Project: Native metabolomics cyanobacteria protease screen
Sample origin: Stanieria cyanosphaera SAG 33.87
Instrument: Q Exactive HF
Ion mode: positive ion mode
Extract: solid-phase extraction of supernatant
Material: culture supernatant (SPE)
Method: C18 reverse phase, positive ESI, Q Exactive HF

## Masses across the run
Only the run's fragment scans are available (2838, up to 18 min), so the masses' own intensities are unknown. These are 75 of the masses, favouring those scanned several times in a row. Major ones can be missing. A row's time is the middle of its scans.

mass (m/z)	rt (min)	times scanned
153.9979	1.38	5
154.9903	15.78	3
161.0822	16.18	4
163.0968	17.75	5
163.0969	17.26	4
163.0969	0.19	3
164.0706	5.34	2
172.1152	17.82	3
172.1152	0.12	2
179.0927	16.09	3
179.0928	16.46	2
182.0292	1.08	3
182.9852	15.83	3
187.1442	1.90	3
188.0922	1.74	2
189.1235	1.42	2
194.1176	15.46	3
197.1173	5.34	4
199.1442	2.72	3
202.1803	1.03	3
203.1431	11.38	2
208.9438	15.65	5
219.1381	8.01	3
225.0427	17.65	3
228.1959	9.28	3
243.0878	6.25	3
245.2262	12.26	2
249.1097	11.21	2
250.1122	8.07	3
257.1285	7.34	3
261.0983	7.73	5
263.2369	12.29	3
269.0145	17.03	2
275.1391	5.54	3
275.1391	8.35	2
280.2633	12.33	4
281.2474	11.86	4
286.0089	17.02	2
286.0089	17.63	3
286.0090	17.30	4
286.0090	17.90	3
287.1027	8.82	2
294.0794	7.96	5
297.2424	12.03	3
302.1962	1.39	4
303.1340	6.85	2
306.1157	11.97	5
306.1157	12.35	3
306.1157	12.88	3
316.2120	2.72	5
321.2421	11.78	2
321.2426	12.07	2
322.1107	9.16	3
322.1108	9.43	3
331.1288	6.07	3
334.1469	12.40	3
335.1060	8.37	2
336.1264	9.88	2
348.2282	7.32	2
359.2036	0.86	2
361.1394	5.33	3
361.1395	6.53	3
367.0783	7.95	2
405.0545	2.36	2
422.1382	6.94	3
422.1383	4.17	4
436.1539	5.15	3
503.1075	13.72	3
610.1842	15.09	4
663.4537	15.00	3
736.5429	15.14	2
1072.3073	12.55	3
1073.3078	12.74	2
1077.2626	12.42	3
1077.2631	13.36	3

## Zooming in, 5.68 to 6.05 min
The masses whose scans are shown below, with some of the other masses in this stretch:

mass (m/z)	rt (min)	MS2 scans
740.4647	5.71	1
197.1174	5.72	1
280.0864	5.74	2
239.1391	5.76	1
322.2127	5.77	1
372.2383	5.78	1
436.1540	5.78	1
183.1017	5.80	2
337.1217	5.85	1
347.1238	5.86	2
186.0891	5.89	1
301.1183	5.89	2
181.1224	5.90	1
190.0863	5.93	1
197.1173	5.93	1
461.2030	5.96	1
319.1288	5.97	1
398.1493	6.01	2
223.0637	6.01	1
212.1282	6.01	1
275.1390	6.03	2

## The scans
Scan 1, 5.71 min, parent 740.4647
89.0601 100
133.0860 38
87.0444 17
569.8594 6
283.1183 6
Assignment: [M+NH4]+ of C32H66O17, probably HO-PEG16-OH, OCCOCCOCCOCCOCCOCCOCCOCCOCCOCCOCCOCCOCCOCCOCCOCCO. Likely class: Organooxygen compounds.
Peak formulas, by exact mass:
- m/z 87.0444 C4H7O2+
- m/z 89.0601 C4H9O2+ (piece *CCOCCO)
- m/z 133.0860 C6H13O3+ (piece *CCOCCOCCO)
- m/z 283.1183 C14H19O6+
Possible structures for C32H66O17 [M+NH4]+ (probability):
- HO-PEG16-OH, OCCOCCOCCOCCOCCOCCOCCOCCOCCOCCOCCOCCOCCOCCOCCOCCO 83%
- other 17%

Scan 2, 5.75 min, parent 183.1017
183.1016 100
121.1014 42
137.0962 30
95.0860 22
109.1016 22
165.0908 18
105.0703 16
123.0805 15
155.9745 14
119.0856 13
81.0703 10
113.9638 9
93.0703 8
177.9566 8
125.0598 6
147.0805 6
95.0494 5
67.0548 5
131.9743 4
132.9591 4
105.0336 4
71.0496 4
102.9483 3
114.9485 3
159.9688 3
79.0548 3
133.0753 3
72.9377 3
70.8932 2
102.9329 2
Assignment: Ion C10H15O3+, likely [M+H]+ of C10H14O3; structure open.
Peak formulas, by exact mass:
- m/z 67.0548 C5H7+
- m/z 71.0496 C4H7O+
- m/z 79.0548 C6H7+
- m/z 81.0703 C6H9+
- m/z 93.0703 C7H9+ (C3H6O3 lost)
- m/z 95.0494 C6H7O+ (C4H8O2 lost)
- m/z 95.0860 C7H11+ (C3H4O3 lost)
- m/z 105.0336 C7H5O+
- m/z 105.0703 C8H9+ (C2H6O3 lost)
- m/z 109.1016 C8H13+ (C2H2O3 lost)
- m/z 119.0856 C9H11+ (CH2O2 + H2O lost)
- m/z 121.1014 C9H13+ (CH2O3 lost)
- m/z 123.0805 C8H11O+ (C2H4O2 lost)
- m/z 125.0598 C7H9O2+ (C3H6O lost)
- m/z 137.0962 C9H13O+ (CH2O2 lost)
- m/z 147.0805 C10H11O+ (2 H2O lost)
- m/z 165.0908 C10H13O2+ (H2O lost)
- m/z 183.1016 C10H15O3+ precursor

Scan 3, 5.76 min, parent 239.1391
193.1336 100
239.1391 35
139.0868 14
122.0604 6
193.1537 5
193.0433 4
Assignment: Ion C12H19N2O3+, likely [M+H]+ of C12H18N2O3; structure open.
Peak formulas, by exact mass:
- m/z 122.0604 C7H8NO+
- m/z 139.0868 C7H11N2O+
- m/z 193.1336 C11H17N2O+ (CH2O2 lost)
- m/z 239.1391 C12H19N2O3+ precursor
Possible structures for C12H18N2O3 [M+H]+ (probability):
- COc1nc(CC(C)C)cnc1C(C)C(=O)O (in silico) 5%
- CCC(C(=O)O)c1cnc(C(C)C)c(OC)n1 (in silico) 4%
- CCC(C)c1cnc(C(C)C(=O)O)c(OC)n1 (in silico) 3%
- other 88%

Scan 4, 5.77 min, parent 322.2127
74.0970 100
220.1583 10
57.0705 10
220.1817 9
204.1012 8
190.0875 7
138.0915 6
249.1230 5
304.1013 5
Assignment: Tentative composition C17H28N3O3+.
Peak formulas, by exact mass:
- m/z 57.0705 C4H9+
- m/z 74.0970 C4H12N+
- m/z 138.0915 C8H12NO+
- m/z 190.0875 C11H12NO2+
- m/z 220.1583 C13H20N2O+•
- m/z 220.1817 C13H22N3+
- m/z 249.1230 C13H17N2O3+ (C4H11N lost)
Possible structures for C17H27N3O3 [M+H]+ (probability):
- CCN(CC)C(=O)CC1CCNCC1Cc1cc(C(C)=O)on1 12%
- other 88%

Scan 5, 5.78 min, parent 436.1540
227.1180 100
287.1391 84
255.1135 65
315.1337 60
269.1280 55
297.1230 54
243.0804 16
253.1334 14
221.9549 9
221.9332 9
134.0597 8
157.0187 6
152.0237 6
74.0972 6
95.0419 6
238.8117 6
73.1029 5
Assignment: Tentative composition C20H26N3O6S+.
Peak formulas, by exact mass:
- m/z 74.0972 C4H12N+
- m/z 134.0597 C8H8NO+
- m/z 227.1180 C14H15N2O+
- m/z 253.1334 C16H17N2O+
- m/z 255.1135 C15H15N2O2+
- m/z 287.1391 C16H19N2O3+
- m/z 315.1337 C17H19N2O4+

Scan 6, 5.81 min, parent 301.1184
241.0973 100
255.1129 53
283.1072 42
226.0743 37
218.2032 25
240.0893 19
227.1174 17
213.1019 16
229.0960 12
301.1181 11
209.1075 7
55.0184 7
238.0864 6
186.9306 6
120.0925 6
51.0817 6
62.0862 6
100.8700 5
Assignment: Ion C16H17N2O4+, likely [M+H]+ of C16H16N2O4; structure open.
Peak formulas, by exact mass:
- m/z 55.0184 C3H3O+
- m/z 209.1075 C14H13N2+ (C2H4O4 lost)
- m/z 213.1019 C13H13N2O+ (C3H4O3 lost)
- m/z 226.0743 C13H10N2O2+•
- m/z 238.0864 C15H12NO2+ (CH5NO2 lost)
- m/z 240.0893 C14H12N2O2+•
- m/z 241.0973 C14H13N2O2+ (C2H4O2 lost)
- m/z 255.1129 C15H15N2O2+ (CH2O2 lost)
- m/z 301.1181 C16H17N2O4+ precursor
Possible structures for C16H16N2O4 [M+H]+ (probability):
- C=CC1=C(C)C(=CC2=NC(=O)C(CCC(=O)O)=C2C)NC1=O 13%
- other 87%

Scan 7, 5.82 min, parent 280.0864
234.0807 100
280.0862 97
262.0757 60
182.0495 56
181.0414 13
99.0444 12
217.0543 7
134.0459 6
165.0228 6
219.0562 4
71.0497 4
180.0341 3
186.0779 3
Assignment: Ion C11H14N5O2S+, likely [M+H]+ of C11H13N5O2S; structure open. Likely class: Imidazopyrimidines.
Peak formulas, by exact mass:
- m/z 99.0444 C5H7O2+
- m/z 134.0459 C5H4N5+
- m/z 165.0228 C6H5N4S+
- m/z 181.0414 C6H7N5S+•
- m/z 182.0495 C6H8N5S+ (C5H6O2 lost)
- m/z 217.0543 C10H9N4S+ (CH5NO2 lost)
- m/z 234.0807 C10H12N5S+ (CH2O2 lost)
- m/z 262.0757 C11H12N5OS+ (H2O lost)
- m/z 280.0862 C11H14N5O2S+ precursor
Possible structures for C11H13N5O2S [M+H]+ (probability):
- CSc1nc(NCC=C(C)C(=O)O)c2[nH]cnc2n1 (in silico) 22%
- other 78%

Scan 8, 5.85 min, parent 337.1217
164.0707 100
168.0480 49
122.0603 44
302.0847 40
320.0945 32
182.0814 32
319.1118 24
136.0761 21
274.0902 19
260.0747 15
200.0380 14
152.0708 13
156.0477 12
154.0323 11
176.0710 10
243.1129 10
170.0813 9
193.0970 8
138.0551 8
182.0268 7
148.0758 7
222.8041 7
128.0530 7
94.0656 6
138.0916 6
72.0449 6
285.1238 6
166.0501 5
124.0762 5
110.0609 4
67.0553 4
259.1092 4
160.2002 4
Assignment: Ion C16H21N2O4S+, likely [M+H]+ of C16H20N2O4S; structure open.
Peak formulas, by exact mass:
- m/z 67.0553 C5H7+
- m/z 72.0449 C3H6NO+
- m/z 94.0656 C6H8N+
- m/z 110.0609 C6H8NO+
- m/z 122.0603 C7H8NO+
- m/z 124.0762 C7H10NO+
- m/z 128.0530 C6H10NS+
- m/z 136.0761 C8H10NO+
- m/z 138.0551 C7H8NO2+
- m/z 138.0916 C8H12NO+
- m/z 148.0758 C9H10NO+
- m/z 152.0708 C8H10NO2+
- m/z 154.0323 C7H8NOS+
- m/z 156.0477 C7H10NOS+
- m/z 164.0707 C9H10NO2+
- m/z 166.0501 C8H8NO3+
- m/z 168.0480 C8H10NOS+
- m/z 170.0813 C8H12NO3+
- m/z 176.0710 C10H10NO2+
- m/z 182.0268 C8H8NO2S+
- m/z 182.0814 C9H12NO3+
- m/z 193.0970 C10H13N2O2+
- m/z 200.0380 C8H10NO3S+
- m/z 243.1129 C14H15N2O2+ (C2H6O2S lost)
- m/z 259.1092 C14H15N2O3+ (C2H6OS lost)
- m/z 260.0747 C14H14NO2S+ (C2H7NO2 lost)
- m/z 274.0902 C15H16NO2S+ (CH5NO2 lost)
- m/z 285.1238 C16H17N2O3+
- m/z 302.0847 C16H16NO3S+ (H2O + NH3 lost)
- m/z 319.1118 C16H19N2O3S+ (H2O lost)

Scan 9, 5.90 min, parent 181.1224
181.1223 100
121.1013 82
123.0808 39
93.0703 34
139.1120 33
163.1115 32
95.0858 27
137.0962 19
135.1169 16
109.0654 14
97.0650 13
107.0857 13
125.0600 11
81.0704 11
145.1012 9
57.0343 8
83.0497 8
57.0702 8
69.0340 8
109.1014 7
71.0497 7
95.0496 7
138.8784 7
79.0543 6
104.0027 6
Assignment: Ion formula C11H17O2+; adduct and structure open.
Peak formulas, by exact mass:
- m/z 57.0343 C3H5O+
- m/z 57.0702 C4H9+
- m/z 69.0340 C4H5O+
- m/z 71.0497 C4H7O+
- m/z 79.0543 C6H7+
- m/z 81.0704 C6H9+
- m/z 83.0497 C5H7O+ (C6H10O lost)
- m/z 93.0703 C7H9+ (C4H8O2 lost)
- m/z 95.0496 C6H7O+ (C5H10O lost)
- m/z 95.0858 C7H11+ (C4H6O2 lost)
- m/z 97.0650 C6H9O+ (C5H8O lost)
- m/z 107.0857 C8H11+ (C3H6O2 lost)
- m/z 109.0654 C7H9O+ (C4H8O lost)
- m/z 109.1014 C8H13+ (C3H4O2 lost)
- m/z 121.1013 C9H13+ (C2H4O2 lost)
- m/z 123.0808 C8H11O+ (C3H6O lost)
- m/z 125.0600 C7H9O2+ (C4H8 lost)
- m/z 135.1169 C10H15+ (CH2O2 lost)
- m/z 137.0962 C9H13O+ (C2H4O lost)
- m/z 139.1120 C9H15O+ (C2H2O lost)
- m/z 145.1012 C11H13+ (2 H2O lost)
- m/z 163.1115 C11H15O+ (H2O lost)
- m/z 181.1223 C11H17O2+ precursor

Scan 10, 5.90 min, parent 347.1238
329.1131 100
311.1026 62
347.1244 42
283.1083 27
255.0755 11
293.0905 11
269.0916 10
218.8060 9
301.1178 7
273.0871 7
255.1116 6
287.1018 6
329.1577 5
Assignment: Ion C17H19N2O6+, likely [M+H]+ of C17H18N2O6; structure open.
Peak formulas, by exact mass:
- m/z 273.0871 C14H13N2O4+ (C3H6O2 lost)
- m/z 283.1083 C16H15N2O3+ (CH2O2 + H2O lost)
- m/z 293.0905 C14H15NO6+•
- m/z 311.1026 C17H15N2O4+ (2 H2O lost)
- m/z 329.1131 C17H17N2O5+ (H2O lost)
- m/z 347.1244 C17H19N2O6+ precursor
Possible structures for C17H18N2O6 [M+H]+ (probability):
- O=Cc1cc(CCC(=O)O)c(Cc2[nH]c(C=O)cc2CCC(=O)O)[nH]1 21%
- other 79%

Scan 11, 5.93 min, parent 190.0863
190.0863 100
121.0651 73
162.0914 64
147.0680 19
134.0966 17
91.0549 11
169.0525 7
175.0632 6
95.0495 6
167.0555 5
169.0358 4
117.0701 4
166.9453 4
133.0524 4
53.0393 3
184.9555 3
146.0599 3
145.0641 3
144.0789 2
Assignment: Ion formula C11H12NO2+; adduct and structure open.
Peak formulas, by exact mass:
- m/z 53.0393 C4H5+
- m/z 91.0549 C7H7+ (C4H5NO2 lost)
- m/z 95.0495 C6H7O+ (C5H5NO lost)
- m/z 117.0701 C9H9+ (C2H3NO2 lost)
- m/z 121.0651 C8H9O+ (C3H3NO lost)
- m/z 134.0966 C9H12N+ (C2O2 lost)
- m/z 146.0599 C9H8NO+ (C2H4O lost)
- m/z 147.0680 C9H9NO+•
- m/z 162.0914 C10H12NO+ (CO lost)
- m/z 190.0863 C11H12NO2+ precursor

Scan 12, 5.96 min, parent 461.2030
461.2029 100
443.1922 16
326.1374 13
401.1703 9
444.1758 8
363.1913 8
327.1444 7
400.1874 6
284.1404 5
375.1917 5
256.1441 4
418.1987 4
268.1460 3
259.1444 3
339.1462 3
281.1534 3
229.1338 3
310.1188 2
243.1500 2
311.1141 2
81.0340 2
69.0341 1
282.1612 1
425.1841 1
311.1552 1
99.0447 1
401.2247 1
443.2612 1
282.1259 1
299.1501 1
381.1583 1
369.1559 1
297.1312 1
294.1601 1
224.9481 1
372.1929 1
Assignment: Ion C22H29N4O7+, likely [M+H]+ of C22H28N4O7; structure open.
Peak formulas, by exact mass:
- m/z 69.0341 C4H5O+
- m/z 81.0340 C5H5O+
- m/z 99.0447 C5H7O2+
- m/z 229.1338 C14H17N2O+
- m/z 243.1500 C15H19N2O+
- m/z 256.1441 C15H18N3O+
- m/z 259.1444 C15H19N2O2+
- m/z 268.1460 C16H18N3O+
- m/z 282.1612 C17H20N3O+
- m/z 284.1404 C16H18N3O2+
- m/z 294.1601 C18H20N3O+
- m/z 310.1188 C17H16N3O3+
- m/z 327.1444 C16H23O7+
- m/z 339.1462 C18H19N4O3+
- m/z 363.1913 C19H27N2O5+ (C3H2N2O2 lost)
- m/z 369.1559 C19H21N4O4+ (C3H8O3 lost)
- m/z 372.1929 C20H26N3O4+ (C2H3NO3 lost)
- m/z 375.1917 C20H27N2O5+ (C2H2N2O2 lost)
- m/z 400.1874 C21H26N3O5+ (CH3NO2 lost)
- m/z 418.1987 C21H28N3O6+ (HNCO lost)
- m/z 425.1841 C22H25N4O5+ (2 H2O lost)
- m/z 461.2029 C22H29N4O7+ precursor

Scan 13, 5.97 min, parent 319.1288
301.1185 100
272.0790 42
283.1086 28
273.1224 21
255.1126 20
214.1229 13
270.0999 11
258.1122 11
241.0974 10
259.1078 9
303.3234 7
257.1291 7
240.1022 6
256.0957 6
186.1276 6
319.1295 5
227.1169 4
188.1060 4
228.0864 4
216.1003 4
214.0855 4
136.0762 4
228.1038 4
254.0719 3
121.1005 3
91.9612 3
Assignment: Ion C16H19N2O5+, likely [M+H]+ of C16H18N2O5; structure open.
Peak formulas, by exact mass:
- m/z 186.1276 C13H16N+
- m/z 214.1229 C14H16NO+
- m/z 240.1022 C15H14NO2+ (CH5NO3 lost)
- m/z 241.0974 C14H13N2O2+ (C2H6O3 lost)
- m/z 255.1126 C15H15N2O2+ (CH2O2 + H2O lost)
- m/z 257.1291 C15H17N2O2+ (CH2O3 lost)
- m/z 258.1122 C15H16NO3+ (CH3NO2 lost)
- m/z 259.1078 C14H15N2O3+ (C2H4O2 lost)
- m/z 270.0999 C15H14N2O3+•
- m/z 272.0790 C14H12N2O4+•
- m/z 283.1086 C16H15N2O3+ (2 H2O lost)
- m/z 301.1185 C16H17N2O4+ (H2O lost)
- m/z 319.1295 C16H19N2O5+ precursor

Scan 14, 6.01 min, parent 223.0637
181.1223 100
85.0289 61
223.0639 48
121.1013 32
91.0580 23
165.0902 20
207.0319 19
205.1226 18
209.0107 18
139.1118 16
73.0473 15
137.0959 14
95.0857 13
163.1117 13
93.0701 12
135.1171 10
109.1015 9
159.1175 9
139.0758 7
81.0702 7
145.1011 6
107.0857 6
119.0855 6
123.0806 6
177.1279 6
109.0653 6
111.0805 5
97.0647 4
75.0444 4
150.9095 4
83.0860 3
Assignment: Fragments with one fitting formula: 119.0855 C9H11+, 111.0805 C7H11O+, 109.0653 C7H9O+, 107.0857 C8H11+, 95.0857 C7H11+, 93.0701 C7H9+, 85.0289 C4H5O2+, 81.0702 C6H9+.

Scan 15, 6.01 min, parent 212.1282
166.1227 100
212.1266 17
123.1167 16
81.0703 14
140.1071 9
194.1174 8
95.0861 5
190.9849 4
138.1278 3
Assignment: Ion formula C11H18NO3+; adduct and structure open.
Peak formulas, by exact mass:
- m/z 81.0703 C6H9+
- m/z 95.0861 C7H11+
- m/z 123.1167 C9H15+ (C2H3NO3 lost)
- m/z 140.1071 C8H14NO+ (C3H4O2 lost)
- m/z 166.1227 C10H16NO+ (CH2O2 lost)
- m/z 194.1174 C11H16NO2+ (H2O lost)
- m/z 212.1266 C11H18NO3+ precursor

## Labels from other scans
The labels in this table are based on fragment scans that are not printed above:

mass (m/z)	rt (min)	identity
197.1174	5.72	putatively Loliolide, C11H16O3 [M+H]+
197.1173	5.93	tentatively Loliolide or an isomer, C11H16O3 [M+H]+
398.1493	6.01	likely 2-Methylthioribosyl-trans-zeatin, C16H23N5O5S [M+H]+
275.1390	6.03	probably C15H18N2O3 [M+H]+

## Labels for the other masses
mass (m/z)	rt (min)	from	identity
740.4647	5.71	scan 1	likely HO-PEG16-OH, C32H66O17 [M+NH4]+, usually a lab contaminant
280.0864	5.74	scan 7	probably C11H13N5O2S [M+H]+
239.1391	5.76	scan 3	probably C12H18N2O3 [M+H]+
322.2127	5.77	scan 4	tentatively C17H28N3O3+
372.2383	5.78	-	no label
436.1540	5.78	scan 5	tentatively C20H26N3O6S+
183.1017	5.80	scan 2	probably C10H14O3 [M+H]+
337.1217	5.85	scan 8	probably C16H20N2O4S [M+H]+
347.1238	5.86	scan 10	probably C17H18N2O6 [M+H]+
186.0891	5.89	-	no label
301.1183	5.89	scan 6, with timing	probably [M+H-H2O]+ of the molecule that gives 319.1288 (C16H18N2O5)
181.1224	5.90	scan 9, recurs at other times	C11H17O2+ (perhaps background, or a peak's tail)
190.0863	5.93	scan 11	C11H12NO2+
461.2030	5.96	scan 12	probably C22H28N4O7 [M+H]+
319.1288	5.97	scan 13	probably C16H18N2O5 [M+H]+
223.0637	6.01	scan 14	no label
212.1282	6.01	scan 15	C11H18NO3+

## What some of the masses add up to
- At 5.97 min, 2 masses probably come from one molecule, C16H18N2O5: 319.1288 [M+H]+ and 301.1183 [M+H-H2O]+.